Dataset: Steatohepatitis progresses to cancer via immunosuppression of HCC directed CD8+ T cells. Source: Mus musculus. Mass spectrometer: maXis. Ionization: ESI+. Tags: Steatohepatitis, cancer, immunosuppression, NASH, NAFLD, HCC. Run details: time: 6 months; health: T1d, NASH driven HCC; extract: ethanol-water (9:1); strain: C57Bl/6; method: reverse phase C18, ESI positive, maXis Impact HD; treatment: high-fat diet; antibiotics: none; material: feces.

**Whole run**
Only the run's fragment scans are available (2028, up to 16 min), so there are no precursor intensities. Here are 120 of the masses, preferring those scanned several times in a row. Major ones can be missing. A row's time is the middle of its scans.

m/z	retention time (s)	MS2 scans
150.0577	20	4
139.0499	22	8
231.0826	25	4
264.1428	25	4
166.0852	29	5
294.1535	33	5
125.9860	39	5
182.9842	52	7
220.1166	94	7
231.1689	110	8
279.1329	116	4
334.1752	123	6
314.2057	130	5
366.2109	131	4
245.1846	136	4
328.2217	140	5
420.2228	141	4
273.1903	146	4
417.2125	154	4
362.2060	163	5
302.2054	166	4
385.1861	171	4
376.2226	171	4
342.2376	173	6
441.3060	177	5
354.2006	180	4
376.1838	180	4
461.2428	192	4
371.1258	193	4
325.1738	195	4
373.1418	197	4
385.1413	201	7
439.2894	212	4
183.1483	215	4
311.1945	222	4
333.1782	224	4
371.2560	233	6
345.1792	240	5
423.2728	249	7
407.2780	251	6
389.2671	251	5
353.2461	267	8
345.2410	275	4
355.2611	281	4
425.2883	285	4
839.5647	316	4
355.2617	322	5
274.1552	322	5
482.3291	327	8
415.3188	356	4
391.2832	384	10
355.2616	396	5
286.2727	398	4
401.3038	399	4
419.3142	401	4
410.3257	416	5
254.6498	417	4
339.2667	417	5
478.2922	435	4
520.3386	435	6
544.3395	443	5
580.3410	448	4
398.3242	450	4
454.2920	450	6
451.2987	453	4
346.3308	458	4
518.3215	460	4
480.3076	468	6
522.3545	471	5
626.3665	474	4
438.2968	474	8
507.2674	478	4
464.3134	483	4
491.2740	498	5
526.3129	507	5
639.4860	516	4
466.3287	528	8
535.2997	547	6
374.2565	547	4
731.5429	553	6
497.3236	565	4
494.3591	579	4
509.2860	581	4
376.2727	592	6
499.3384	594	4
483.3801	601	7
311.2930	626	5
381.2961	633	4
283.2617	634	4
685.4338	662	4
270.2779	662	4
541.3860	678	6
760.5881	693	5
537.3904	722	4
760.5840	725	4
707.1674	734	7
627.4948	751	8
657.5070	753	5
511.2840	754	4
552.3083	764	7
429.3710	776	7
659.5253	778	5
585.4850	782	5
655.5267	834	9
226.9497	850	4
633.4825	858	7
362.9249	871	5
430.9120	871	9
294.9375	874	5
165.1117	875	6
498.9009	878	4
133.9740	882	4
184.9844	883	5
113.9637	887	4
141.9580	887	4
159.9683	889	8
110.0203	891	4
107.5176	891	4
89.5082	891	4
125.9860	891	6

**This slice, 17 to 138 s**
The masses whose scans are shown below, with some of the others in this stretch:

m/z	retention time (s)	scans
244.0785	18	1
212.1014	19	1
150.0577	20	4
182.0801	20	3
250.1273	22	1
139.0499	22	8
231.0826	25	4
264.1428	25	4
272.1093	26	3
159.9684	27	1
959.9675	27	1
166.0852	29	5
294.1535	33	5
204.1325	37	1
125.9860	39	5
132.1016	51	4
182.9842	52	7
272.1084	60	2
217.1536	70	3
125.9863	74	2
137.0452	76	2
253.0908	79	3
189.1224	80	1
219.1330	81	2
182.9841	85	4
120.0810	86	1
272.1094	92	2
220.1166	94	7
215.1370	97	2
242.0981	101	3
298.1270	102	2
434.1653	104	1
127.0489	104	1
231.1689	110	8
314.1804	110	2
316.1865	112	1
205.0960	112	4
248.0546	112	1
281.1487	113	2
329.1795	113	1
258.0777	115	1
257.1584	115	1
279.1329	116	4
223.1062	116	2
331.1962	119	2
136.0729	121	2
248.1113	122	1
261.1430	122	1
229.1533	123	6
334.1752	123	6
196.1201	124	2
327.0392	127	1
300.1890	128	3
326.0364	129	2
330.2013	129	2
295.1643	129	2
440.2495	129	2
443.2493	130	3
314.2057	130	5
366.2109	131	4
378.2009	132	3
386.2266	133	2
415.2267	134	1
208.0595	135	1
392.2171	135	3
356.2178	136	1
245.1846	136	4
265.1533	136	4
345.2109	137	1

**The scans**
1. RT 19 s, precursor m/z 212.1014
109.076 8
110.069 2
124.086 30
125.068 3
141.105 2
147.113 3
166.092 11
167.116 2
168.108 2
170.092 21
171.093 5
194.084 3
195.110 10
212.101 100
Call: C9H14N3O3+; most likely C9H13N3O3 as [M+H]+. No structure assigned. Estimated probability 0.83.
Structure candidates for C9H13N3O3 [M+H]+, most likely first: N-Acetyl-1-methyl-histidine, CC(=O)NC(Cc1cn(C)cn1)C(=O)O, p=0.39 | N-Acetyl-3-methylhistidine, CC(=O)NC(Cc1cncn1C)C(=O)O, p=0.08 | not listed, p=0.53
Annotated peaks: m/z 109.076 C6H9N2+ | m/z 124.086 C6H10N3+ | m/z 170.092 C7H12N3O2+ | m/z 212.101 precursor

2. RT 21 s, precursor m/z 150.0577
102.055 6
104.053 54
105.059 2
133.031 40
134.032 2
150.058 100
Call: [M+H]+ of C5H11NO2S: Methionine, CSCCC(N)C(=O)O. Estimated probability 0.91. Likely class: Carboxylic acids and derivatives.
Structure candidates for C5H11NO2S [M+H]+, most likely first: Methionine, CSCCC(N)C(=O)O, p=0.91 | not listed, p=0.09
Annotated peaks: m/z 102.055 C4H8NO2+ | m/z 104.053 C4H10NS+ | m/z 133.031 C5H9O2S+ | m/z 150.058 precursor

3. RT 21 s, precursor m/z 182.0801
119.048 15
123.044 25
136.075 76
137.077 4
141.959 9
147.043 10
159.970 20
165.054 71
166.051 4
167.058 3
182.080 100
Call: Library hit: Tyrosine; C9H11NO3; [M+H]+; NC(Cc1ccc(O)cc1)C(=O)O.
Annotated peaks: m/z 119.048 C8H7O+ | m/z 123.044 C7H7O2+ | m/z 136.075 C8H10NO+ | m/z 147.043 C9H7O2+ | m/z 165.054 C9H9O3+ | m/z 182.080 precursor

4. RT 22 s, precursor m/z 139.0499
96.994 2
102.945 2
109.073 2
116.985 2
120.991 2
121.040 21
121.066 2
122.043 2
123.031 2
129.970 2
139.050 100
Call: C6H7N2O2+; most likely C6H6N2O2 as [M+H]+. No structure assigned. Estimated probability 0.98.
Structure candidates for C6H6N2O2 [M+H]+, most likely first: Nicoxamat, O=C(NO)c1cccnc1, p=0.41 | Urocanic acid, O=C(O)C=Cc1cnc[nH]1, p=0.09 | 2-aminonicotinic acid, Nc1ncccc1C(=O)O, p=0.06 | not listed, p=0.44
Annotated peaks: m/z 121.040 C6H5N2O+ | m/z 139.050 precursor

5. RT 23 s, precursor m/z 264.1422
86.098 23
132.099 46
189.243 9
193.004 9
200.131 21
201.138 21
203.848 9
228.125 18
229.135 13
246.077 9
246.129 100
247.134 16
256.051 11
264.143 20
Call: Ion formula C11H22NO6+; adduct and structure open. A better scan would help confirm this.

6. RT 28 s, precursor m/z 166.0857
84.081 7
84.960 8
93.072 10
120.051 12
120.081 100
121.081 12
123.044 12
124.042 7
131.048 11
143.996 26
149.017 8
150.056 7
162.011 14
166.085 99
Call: C9H12NO2+; most likely C9H11NO2 as [M+H]+. No structure assigned. Estimated probability 0.97.
Structure candidates, most likely first: Cinnamic acid, O=C(O)C=Cc1ccccc1 as [M+NH4]+, p=0.07 | Phenylalanine, NC(Cc1ccccc1)C(=O)O as [M+H]+, p=0.06 | 2,3,5,6-tetrahydro-1H-indole-2-carboxylic acid, O=C(O)C1CC2=CCCC=C2N1 as [M+H]+, p=0.04 | not listed, p=0.83
Annotated peaks: m/z 84.081 C5H10N+ | m/z 120.081 C8H10N+ | m/z 123.044 C7H7O2+ | m/z 131.048 C9H7O+ | m/z 150.056 C8H8NO2+ | m/z 166.085 precursor

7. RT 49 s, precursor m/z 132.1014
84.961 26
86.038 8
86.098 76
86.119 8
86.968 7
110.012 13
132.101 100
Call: C6H14NO2+; most likely C6H13NO2 as [M+H]+. No structure assigned. Estimated probability 0.96.
Structure candidates for C6H13NO2 [M+H]+, most likely first: Isoleucine, CCC(C)C(N)C(=O)O, p=0.17 | Leucine, CC(C)CC(N)C(=O)O, p=0.05 | not listed, p=0.78
Annotated peaks: m/z 86.098 C5H12N+ | m/z 132.101 precursor

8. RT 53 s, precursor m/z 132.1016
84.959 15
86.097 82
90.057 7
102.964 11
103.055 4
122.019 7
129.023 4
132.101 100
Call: C6H14NO2+; most likely C6H13NO2 as [M+H]+. No structure assigned. Estimated probability 0.96.
Structure candidates for C6H13NO2 [M+H]+, most likely first: Leucine, CC(C)CC(N)C(=O)O, p=0.30 | Isoleucine, CCC(C)C(N)C(=O)O, p=0.06 | not listed, p=0.64
Annotated peaks: m/z 86.097 C5H12N+ | m/z 132.101 precursor

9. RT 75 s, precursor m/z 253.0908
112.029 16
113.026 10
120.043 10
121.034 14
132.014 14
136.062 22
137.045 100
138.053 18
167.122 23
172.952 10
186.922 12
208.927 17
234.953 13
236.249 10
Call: C10H13N4O4+; most likely C10H12N4O4 as [M+H]+. No structure assigned. A better scan would help confirm this. Estimated probability 0.87.
Annotated peaks: m/z 137.045 C5H5N4O+

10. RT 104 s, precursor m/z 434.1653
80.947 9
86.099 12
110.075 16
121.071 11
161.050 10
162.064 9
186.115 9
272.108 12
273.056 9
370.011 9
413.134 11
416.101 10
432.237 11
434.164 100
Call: Best ion formula, uncertain: C16H29NNaO11+. Another ion of the same compound would help confirm this.

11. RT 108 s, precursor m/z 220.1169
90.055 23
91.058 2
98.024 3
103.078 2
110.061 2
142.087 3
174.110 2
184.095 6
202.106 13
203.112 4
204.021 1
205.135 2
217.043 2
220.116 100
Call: C9H17NO5, [M+H]+: pantothenic acid or an isomer (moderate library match). CC(C)(CO)C(O)C(=O)NCCC(=O)O.
Annotated peaks: m/z 90.055 C3H8NO2+ | m/z 98.024 C4H4NO2+ | m/z 142.087 C7H12NO2+ | m/z 184.095 C9H14NO3+ | m/z 202.106 C9H16NO4+ | m/z 220.116 precursor

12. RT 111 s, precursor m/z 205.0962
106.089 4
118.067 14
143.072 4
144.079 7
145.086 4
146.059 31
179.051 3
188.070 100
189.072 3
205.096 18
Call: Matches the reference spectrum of Tryptophan. Formula C11H12N2O2, ion [M+H]+, structure NC(Cc1c[nH]c2ccccc12)C(=O)O. Alternative with the same formula: O=C(O)CNCc1c[nH]c2ccccc12.
Annotated peaks: m/z 118.067 C8H8N+ | m/z 144.079 C10H10N+ | m/z 146.059 C9H8NO+ | m/z 188.070 C11H10NO2+ | m/z 205.096 precursor

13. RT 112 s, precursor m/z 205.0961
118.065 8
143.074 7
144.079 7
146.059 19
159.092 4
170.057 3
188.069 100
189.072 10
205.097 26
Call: Neutral formula C11H12N2O2 ([M+H]+); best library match Tryptophan, SMILES c1(CC(N)C(=O)O)c[nH]c2ccccc12. The spectrum does not separate it from O=C(O)CNCc1c[nH]c2ccccc12.
Annotated peaks: m/z 118.065 C8H8N+ | m/z 144.079 C10H10N+ | m/z 146.059 C9H8NO+ | m/z 159.092 C10H11N2+ | m/z 188.069 C11H10NO2+ | m/z 205.097 precursor

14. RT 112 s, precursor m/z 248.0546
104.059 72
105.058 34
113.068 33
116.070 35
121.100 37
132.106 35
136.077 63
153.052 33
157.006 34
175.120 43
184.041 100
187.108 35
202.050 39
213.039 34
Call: Precursor loses CH2O2 to 202.050.

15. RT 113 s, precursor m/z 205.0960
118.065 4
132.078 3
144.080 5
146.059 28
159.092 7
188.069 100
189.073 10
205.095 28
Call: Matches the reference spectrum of Tryptophan. Formula C11H12N2O2, ion [M+H]+, structure NC(Cc1c[nH]c2ccccc12)C(=O)O. Alternative with the same formula: O=C(O)CNCc1c[nH]c2ccccc12.
Annotated peaks: m/z 118.065 C8H8N+ | m/z 144.080 C10H10N+ | m/z 146.059 C9H8NO+ | m/z 159.092 C10H11N2+ | m/z 188.069 C11H10NO2+ | m/z 205.095 precursor

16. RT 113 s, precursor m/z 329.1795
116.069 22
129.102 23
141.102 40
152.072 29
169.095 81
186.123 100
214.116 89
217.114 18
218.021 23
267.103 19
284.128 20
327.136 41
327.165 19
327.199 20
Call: Best ion formula, uncertain: C14H25N4O5+. A better scan would help confirm this.

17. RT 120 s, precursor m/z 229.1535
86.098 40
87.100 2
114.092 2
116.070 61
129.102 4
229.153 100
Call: C11H21N2O3+; most likely C11H20N2O3 as [M+H]+. No structure assigned. Estimated probability 0.97.
Structure candidates for C11H20N2O3 [M+H]+, most likely first: H-Ile-Pro-OH, CCC(C)C(N)C(=O)N1CCCC1C(=O)O, p=0.18 | Leucylproline, CC(C)CC(N)C(=O)N1CCCC1C(=O)O, p=0.14 | not listed, p=0.68
Annotated peaks: m/z 86.098 C5H12N+ | m/z 116.070 C5H10NO2+ | m/z 129.102 C6H13N2O+ | m/z 229.153 precursor

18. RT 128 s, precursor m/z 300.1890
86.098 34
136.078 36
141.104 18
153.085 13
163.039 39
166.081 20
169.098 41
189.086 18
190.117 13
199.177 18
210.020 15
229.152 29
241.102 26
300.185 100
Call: Fragments with one fitting formula: 141.104 C7H13N2O+.

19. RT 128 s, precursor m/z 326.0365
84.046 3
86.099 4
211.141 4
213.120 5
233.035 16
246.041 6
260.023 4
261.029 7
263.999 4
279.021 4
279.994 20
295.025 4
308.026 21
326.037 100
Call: [M+H]+ of C11H11N5O3S2, probably Urothion, CSc1c(C(O)CO)sc2nc3nc(N)[nH]c(=O)c3nc12. Estimated probability 0.73.
Structure candidates for C11H11N5O3S2 [M+H]+, most likely first: Urothion, CSc1c(C(O)CO)sc2nc3nc(N)[nH]c(=O)c3nc12, p=0.73 | not listed, p=0.27
Annotated peaks: m/z 84.046 C4H6NO+ | m/z 260.023 C10H6N5O2S+ | m/z 263.999 C9H6N5OS2+ (piece *c1sc2nc3nc(N)[nH]c(=O)c3nc2c1SC) | m/z 279.994 C9H6N5O2S2+ | m/z 308.026 C11H10N5O2S2+ | m/z 326.037 precursor

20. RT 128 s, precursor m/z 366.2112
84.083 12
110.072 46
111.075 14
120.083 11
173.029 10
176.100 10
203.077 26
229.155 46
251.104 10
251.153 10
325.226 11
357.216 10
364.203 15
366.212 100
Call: Best ion formula, uncertain: C17H28N5O4+. A better scan would help confirm this. Estimated probability 0.70.
Structure candidates for C17H27N5O4 [M+H]+, most likely first: CCC(C)C(NC(=O)C1CCCN1C(=O)C(N)Cc1cnc[nH]1)C(=O)O, p=0.13 | CC(C)CC(NC(=O)C1CCCN1C(=O)C(N)Cc1cnc[nH]1)C(=O)O, p=0.09 | not listed, p=0.78
Annotated peaks: m/z 110.072 C5H8N3+ | m/z 173.029 C4H5N4O4+ | m/z 203.077 C6H11N4O4+ | m/z 229.155 C11H21N2O3+ | m/z 251.104 C12H15N2O4+ | m/z 251.153 C12H19N4O2+ | m/z 366.212 precursor

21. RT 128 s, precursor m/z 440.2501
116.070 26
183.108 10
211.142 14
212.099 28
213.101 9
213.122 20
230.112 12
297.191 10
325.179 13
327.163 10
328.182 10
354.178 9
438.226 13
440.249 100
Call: C20H34N5O6+; most likely C20H33N5O6 as [M+H]+. No structure assigned. A better scan would help confirm this. Estimated probability 0.74.
Annotated peaks: m/z 116.070 C5H10NO2+ | m/z 183.108 C4H15N4O4+ | m/z 230.112 C9H16N3O4+ | m/z 297.191 C14H25N4O3+ | m/z 327.163 C14H23N4O5+ | m/z 440.249 precursor

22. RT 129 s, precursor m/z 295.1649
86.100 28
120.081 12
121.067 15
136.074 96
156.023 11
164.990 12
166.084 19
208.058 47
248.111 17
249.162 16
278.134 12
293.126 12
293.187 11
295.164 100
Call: Tentatively H-Leu-Tyr-OH, CC(C)CC(N)C(=O)NC(Cc1ccc(O)cc1)C(=O)O or a related isomer (C15H22N2O4, [M+H]+).

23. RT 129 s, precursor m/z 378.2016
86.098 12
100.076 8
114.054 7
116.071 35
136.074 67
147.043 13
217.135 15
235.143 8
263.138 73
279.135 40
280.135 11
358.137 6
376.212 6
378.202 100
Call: Tentatively Val-Tyr-Pro, CC(C)C(N)C(=O)NC(Cc1ccc(O)cc1)C(=O)N1CCCC1C(=O)O or a related isomer (C19H27N3O5, [M+H]+). Estimated probability 0.52. Likely class: Carboxylic acids and derivatives.
Structure candidates for C19H27N3O5 [M+H]+, most likely first: Val-Tyr-Pro, CC(C)C(N)C(=O)NC(Cc1ccc(O)cc1)C(=O)N1CCCC1C(=O)O, p=0.13 | NCCCCC(=O)NC(Cc1ccc(O)cc1)C(=O)N1CCCC1C(=O)O (in silico), p=0.11 | Tyr-Val-Pro, CC(C)C(NC(=O)C(N)Cc1ccc(O)cc1)C(=O)N1CCCC1C(=O)O, p=0.07 | not listed, p=0.69
Annotated peaks: m/z 100.076 C5H10NO+ | m/z 114.054 C5H8NO2+ | m/z 116.071 C5H10NO2+ | m/z 136.074 C8H10NO+ | m/z 217.135 C13H17N2O+ | m/z 235.143 C13H19N2O2+ | m/z 263.138 C14H19N2O3+ | m/z 279.135 C14H19N2O4+ | m/z 378.202 precursor

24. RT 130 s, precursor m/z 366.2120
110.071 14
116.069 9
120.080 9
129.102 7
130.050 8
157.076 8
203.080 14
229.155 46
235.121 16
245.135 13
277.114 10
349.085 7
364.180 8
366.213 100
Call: Best ion formula, uncertain: C17H28N5O4+. Estimated probability 0.51.
Structure candidates for C17H27N5O4 [M+H]+, most likely first: CC(C)CC(NC(=O)C1CCCN1C(=O)C(N)Cc1cnc[nH]1)C(=O)O, p=0.22 | CCC(C)C(NC(=O)C1CCCN1C(=O)C(N)Cc1cnc[nH]1)C(=O)O, p=0.07 | COC(=O)C(NC(=O)C1CCCN1C(=O)C(N)Cc1cnc[nH]1)C(C)C (in silico), p=0.03 | not listed, p=0.68
Annotated peaks: m/z 110.071 C5H8N3+ | m/z 120.080 C8H10N+ | m/z 129.102 C6H13N2O+ | m/z 130.050 C5H8NO3+ | m/z 157.076 C10H9N2+ | m/z 229.155 C11H21N2O3+ | m/z 366.213 precursor

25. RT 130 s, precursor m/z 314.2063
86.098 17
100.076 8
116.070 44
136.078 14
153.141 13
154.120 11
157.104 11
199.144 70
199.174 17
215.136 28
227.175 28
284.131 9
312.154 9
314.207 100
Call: C15H28N3O4+; most likely C15H27N3O4 as [M+H]+. No structure assigned. A better scan would help confirm this. Estimated probability 0.76.
Structure candidates for C15H27N3O4 [M+H]+, most likely first: Val-Val-Pro, CC(C)C(N)C(=O)NC(C(=O)N1CCCC1C(=O)O)C(C)C, p=0.10 | not listed, p=0.90
Annotated peaks: m/z 100.076 C5H10NO+ | m/z 116.070 C5H10NO2+ | m/z 199.144 C10H19N2O2+ | m/z 227.175 C12H23N2O2+ | m/z 314.207 precursor

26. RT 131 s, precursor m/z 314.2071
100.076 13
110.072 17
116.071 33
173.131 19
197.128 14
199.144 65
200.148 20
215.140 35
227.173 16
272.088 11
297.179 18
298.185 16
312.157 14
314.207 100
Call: Best ion formula, uncertain: C15H28N3O4+. Estimated probability 0.52.
Annotated peaks: m/z 100.076 C5H10NO+ | m/z 116.071 C5H10NO2+ | m/z 173.131 C13H17+ | m/z 197.128 C10H17N2O2+ | m/z 199.144 C10H19N2O2+ | m/z 215.140 C10H19N2O3+ | m/z 227.173 C12H23N2O2+ | m/z 297.179 C15H25N2O4+ | m/z 314.207 precursor

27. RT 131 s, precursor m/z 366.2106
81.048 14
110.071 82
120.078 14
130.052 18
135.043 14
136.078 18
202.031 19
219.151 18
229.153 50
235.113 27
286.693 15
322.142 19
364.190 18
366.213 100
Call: Best ion formula, uncertain: C17H28N5O4+. A better scan would help confirm this. Estimated probability 0.69.
Structure candidates for C17H27N5O4 [M+H]+, most likely first: CCC(C)C(NC(=O)C1CCCN1C(=O)C(N)Cc1cnc[nH]1)C(=O)O, p=0.13 | CC(C)CC(NC(=O)C1CCCN1C(=O)C(N)Cc1cnc[nH]1)C(=O)O, p=0.09 | not listed, p=0.78
Annotated peaks: m/z 110.071 C5H8N3+ | m/z 120.078 C3H10N3O2+ | m/z 219.151 C13H19N2O+ | m/z 366.213 precursor

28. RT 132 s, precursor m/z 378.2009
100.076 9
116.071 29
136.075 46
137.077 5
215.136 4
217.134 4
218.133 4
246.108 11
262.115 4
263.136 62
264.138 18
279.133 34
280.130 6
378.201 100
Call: Tentatively Val-Tyr-Pro, CC(C)C(N)C(=O)NC(Cc1ccc(O)cc1)C(=O)N1CCCC1C(=O)O or a related isomer (C19H27N3O5, [M+H]+). Estimated probability 0.52. Likely class: Carboxylic acids and derivatives.
Structure candidates for C19H27N3O5 [M+H]+, most likely first: Val-Tyr-Pro, CC(C)C(N)C(=O)NC(Cc1ccc(O)cc1)C(=O)N1CCCC1C(=O)O, p=0.13 | NCCCCC(=O)NC(Cc1ccc(O)cc1)C(=O)N1CCCC1C(=O)O (in silico), p=0.11 | Tyr-Val-Pro, CC(C)C(NC(=O)C(N)Cc1ccc(O)cc1)C(=O)N1CCCC1C(=O)O, p=0.07 | not listed, p=0.69
Annotated peaks: m/z 100.076 C5H10NO+ | m/z 116.071 C5H10NO2+ | m/z 136.075 C8H10NO+ | m/z 217.134 C13H17N2O+ | m/z 246.108 C9H16N3O5+ | m/z 263.136 C14H19N2O3+ | m/z 279.133 C14H19N2O4+ | m/z 280.130 C13H18N3O4+ | m/z 378.201 precursor

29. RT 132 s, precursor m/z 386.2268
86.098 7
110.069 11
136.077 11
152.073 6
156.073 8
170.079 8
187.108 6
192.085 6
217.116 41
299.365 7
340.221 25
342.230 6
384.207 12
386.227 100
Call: Best ion formula, uncertain: C18H32N3O6+. A better scan would help confirm this. Estimated probability 0.78.
Annotated peaks: m/z 136.077 C8H10NO+ | m/z 187.108 C8H15N2O3+ | m/z 192.085 C7H14NO5+ | m/z 217.116 C9H17N2O4+ | m/z 340.221 C17H30N3O4+ | m/z 386.227 precursor

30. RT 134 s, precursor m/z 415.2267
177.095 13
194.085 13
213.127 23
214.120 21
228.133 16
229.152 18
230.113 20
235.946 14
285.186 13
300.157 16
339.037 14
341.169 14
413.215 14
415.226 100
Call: Best ion formula, uncertain: C23H31N2O5+. A better scan would help confirm this. Estimated probability 0.61.
Annotated peaks: m/z 213.127 C15H17O+ | m/z 229.152 C11H21N2O3+ | m/z 285.186 C19H25O2+ | m/z 300.157 C18H22NO3+ | m/z 415.226 precursor

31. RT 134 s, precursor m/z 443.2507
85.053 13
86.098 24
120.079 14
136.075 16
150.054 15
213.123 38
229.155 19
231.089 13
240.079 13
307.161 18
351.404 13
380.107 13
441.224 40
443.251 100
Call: Best ion formula, uncertain: C20H35N4O7+. A better scan would help confirm this. Estimated probability 0.72.
Annotated peaks: m/z 86.098 C5H12N+ | m/z 136.075 C8H10NO+ | m/z 150.054 C8H8NO2+ | m/z 213.123 C10H17N2O3+ | m/z 229.155 C11H21N2O3+ | m/z 307.161 C11H23N4O6+ | m/z 443.251 precursor

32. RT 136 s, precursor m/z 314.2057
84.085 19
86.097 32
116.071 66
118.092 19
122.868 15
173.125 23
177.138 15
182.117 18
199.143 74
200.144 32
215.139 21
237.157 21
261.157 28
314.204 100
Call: Best ion formula, uncertain: C15H28N3O4+. A better scan would help confirm this.

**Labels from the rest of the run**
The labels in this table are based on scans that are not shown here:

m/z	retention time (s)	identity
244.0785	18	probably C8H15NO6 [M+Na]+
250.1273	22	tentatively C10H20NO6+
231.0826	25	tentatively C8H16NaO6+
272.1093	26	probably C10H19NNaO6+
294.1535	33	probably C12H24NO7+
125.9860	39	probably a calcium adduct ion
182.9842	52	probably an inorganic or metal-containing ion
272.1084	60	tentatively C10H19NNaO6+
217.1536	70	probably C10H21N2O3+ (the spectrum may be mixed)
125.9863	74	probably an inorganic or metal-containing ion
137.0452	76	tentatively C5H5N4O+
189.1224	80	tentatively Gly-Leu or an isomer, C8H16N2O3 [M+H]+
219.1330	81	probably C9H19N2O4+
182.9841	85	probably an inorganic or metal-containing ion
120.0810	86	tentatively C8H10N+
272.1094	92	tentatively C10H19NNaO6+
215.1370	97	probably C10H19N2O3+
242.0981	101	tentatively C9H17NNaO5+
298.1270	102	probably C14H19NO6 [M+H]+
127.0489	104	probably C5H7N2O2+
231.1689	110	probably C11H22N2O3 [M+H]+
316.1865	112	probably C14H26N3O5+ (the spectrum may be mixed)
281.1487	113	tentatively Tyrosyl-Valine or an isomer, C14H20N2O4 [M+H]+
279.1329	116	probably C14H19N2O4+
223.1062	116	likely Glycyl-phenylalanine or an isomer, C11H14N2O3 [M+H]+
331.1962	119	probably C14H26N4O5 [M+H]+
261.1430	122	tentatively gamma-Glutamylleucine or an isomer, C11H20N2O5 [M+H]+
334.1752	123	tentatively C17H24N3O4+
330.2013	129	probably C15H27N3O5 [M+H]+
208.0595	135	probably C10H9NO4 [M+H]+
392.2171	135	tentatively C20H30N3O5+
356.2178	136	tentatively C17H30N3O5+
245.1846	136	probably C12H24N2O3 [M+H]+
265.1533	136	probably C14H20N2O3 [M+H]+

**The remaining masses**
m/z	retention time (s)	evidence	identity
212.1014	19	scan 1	probably C9H13N3O3 [M+H]+
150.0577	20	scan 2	Methionine, C5H11NO2S [M+H]+
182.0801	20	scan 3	putatively Tyrosine, C9H11NO3 [M+H]+
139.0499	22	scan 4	probably C6H6N2O2 [M+H]+
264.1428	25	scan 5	probably C11H22NO6+
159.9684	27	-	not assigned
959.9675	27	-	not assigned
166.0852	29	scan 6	probably C9H11NO2 [M+H]+
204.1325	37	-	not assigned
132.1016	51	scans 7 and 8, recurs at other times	probably C6H13NO2 [M+H]+ (perhaps background, or a peak's tail)
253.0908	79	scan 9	probably C10H12N4O4 [M+H]+
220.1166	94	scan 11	tentatively pantothenic acid or an isomer, C9H17NO5 [M+H]+
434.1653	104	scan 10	tentatively C16H29NNaO11+
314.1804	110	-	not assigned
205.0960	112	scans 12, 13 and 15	putatively Tryptophan or an isomer, C11H12N2O2 [M+H]+
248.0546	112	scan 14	not assigned
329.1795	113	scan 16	tentatively C14H25N4O5+
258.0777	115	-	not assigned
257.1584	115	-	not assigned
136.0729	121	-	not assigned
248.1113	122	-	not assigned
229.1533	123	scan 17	probably C11H20N2O3 [M+H]+
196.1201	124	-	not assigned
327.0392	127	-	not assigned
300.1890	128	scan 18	not assigned
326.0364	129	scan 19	likely Urothion, C11H11N5O3S2 [M+H]+
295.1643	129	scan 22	tentatively H-Leu-Tyr-OH or an isomer, C15H22N2O4 [M+H]+
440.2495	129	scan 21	probably C20H33N5O6 [M+H]+
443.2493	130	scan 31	tentatively C20H35N4O7+
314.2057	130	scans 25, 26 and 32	probably C15H27N3O4 [M+H]+
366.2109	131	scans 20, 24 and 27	tentatively C17H28N5O4+
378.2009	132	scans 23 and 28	tentatively Val-Tyr-Pro or an isomer, C19H27N3O5 [M+H]+
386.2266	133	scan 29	tentatively C18H32N3O6+
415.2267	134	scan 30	tentatively C23H31N2O5+
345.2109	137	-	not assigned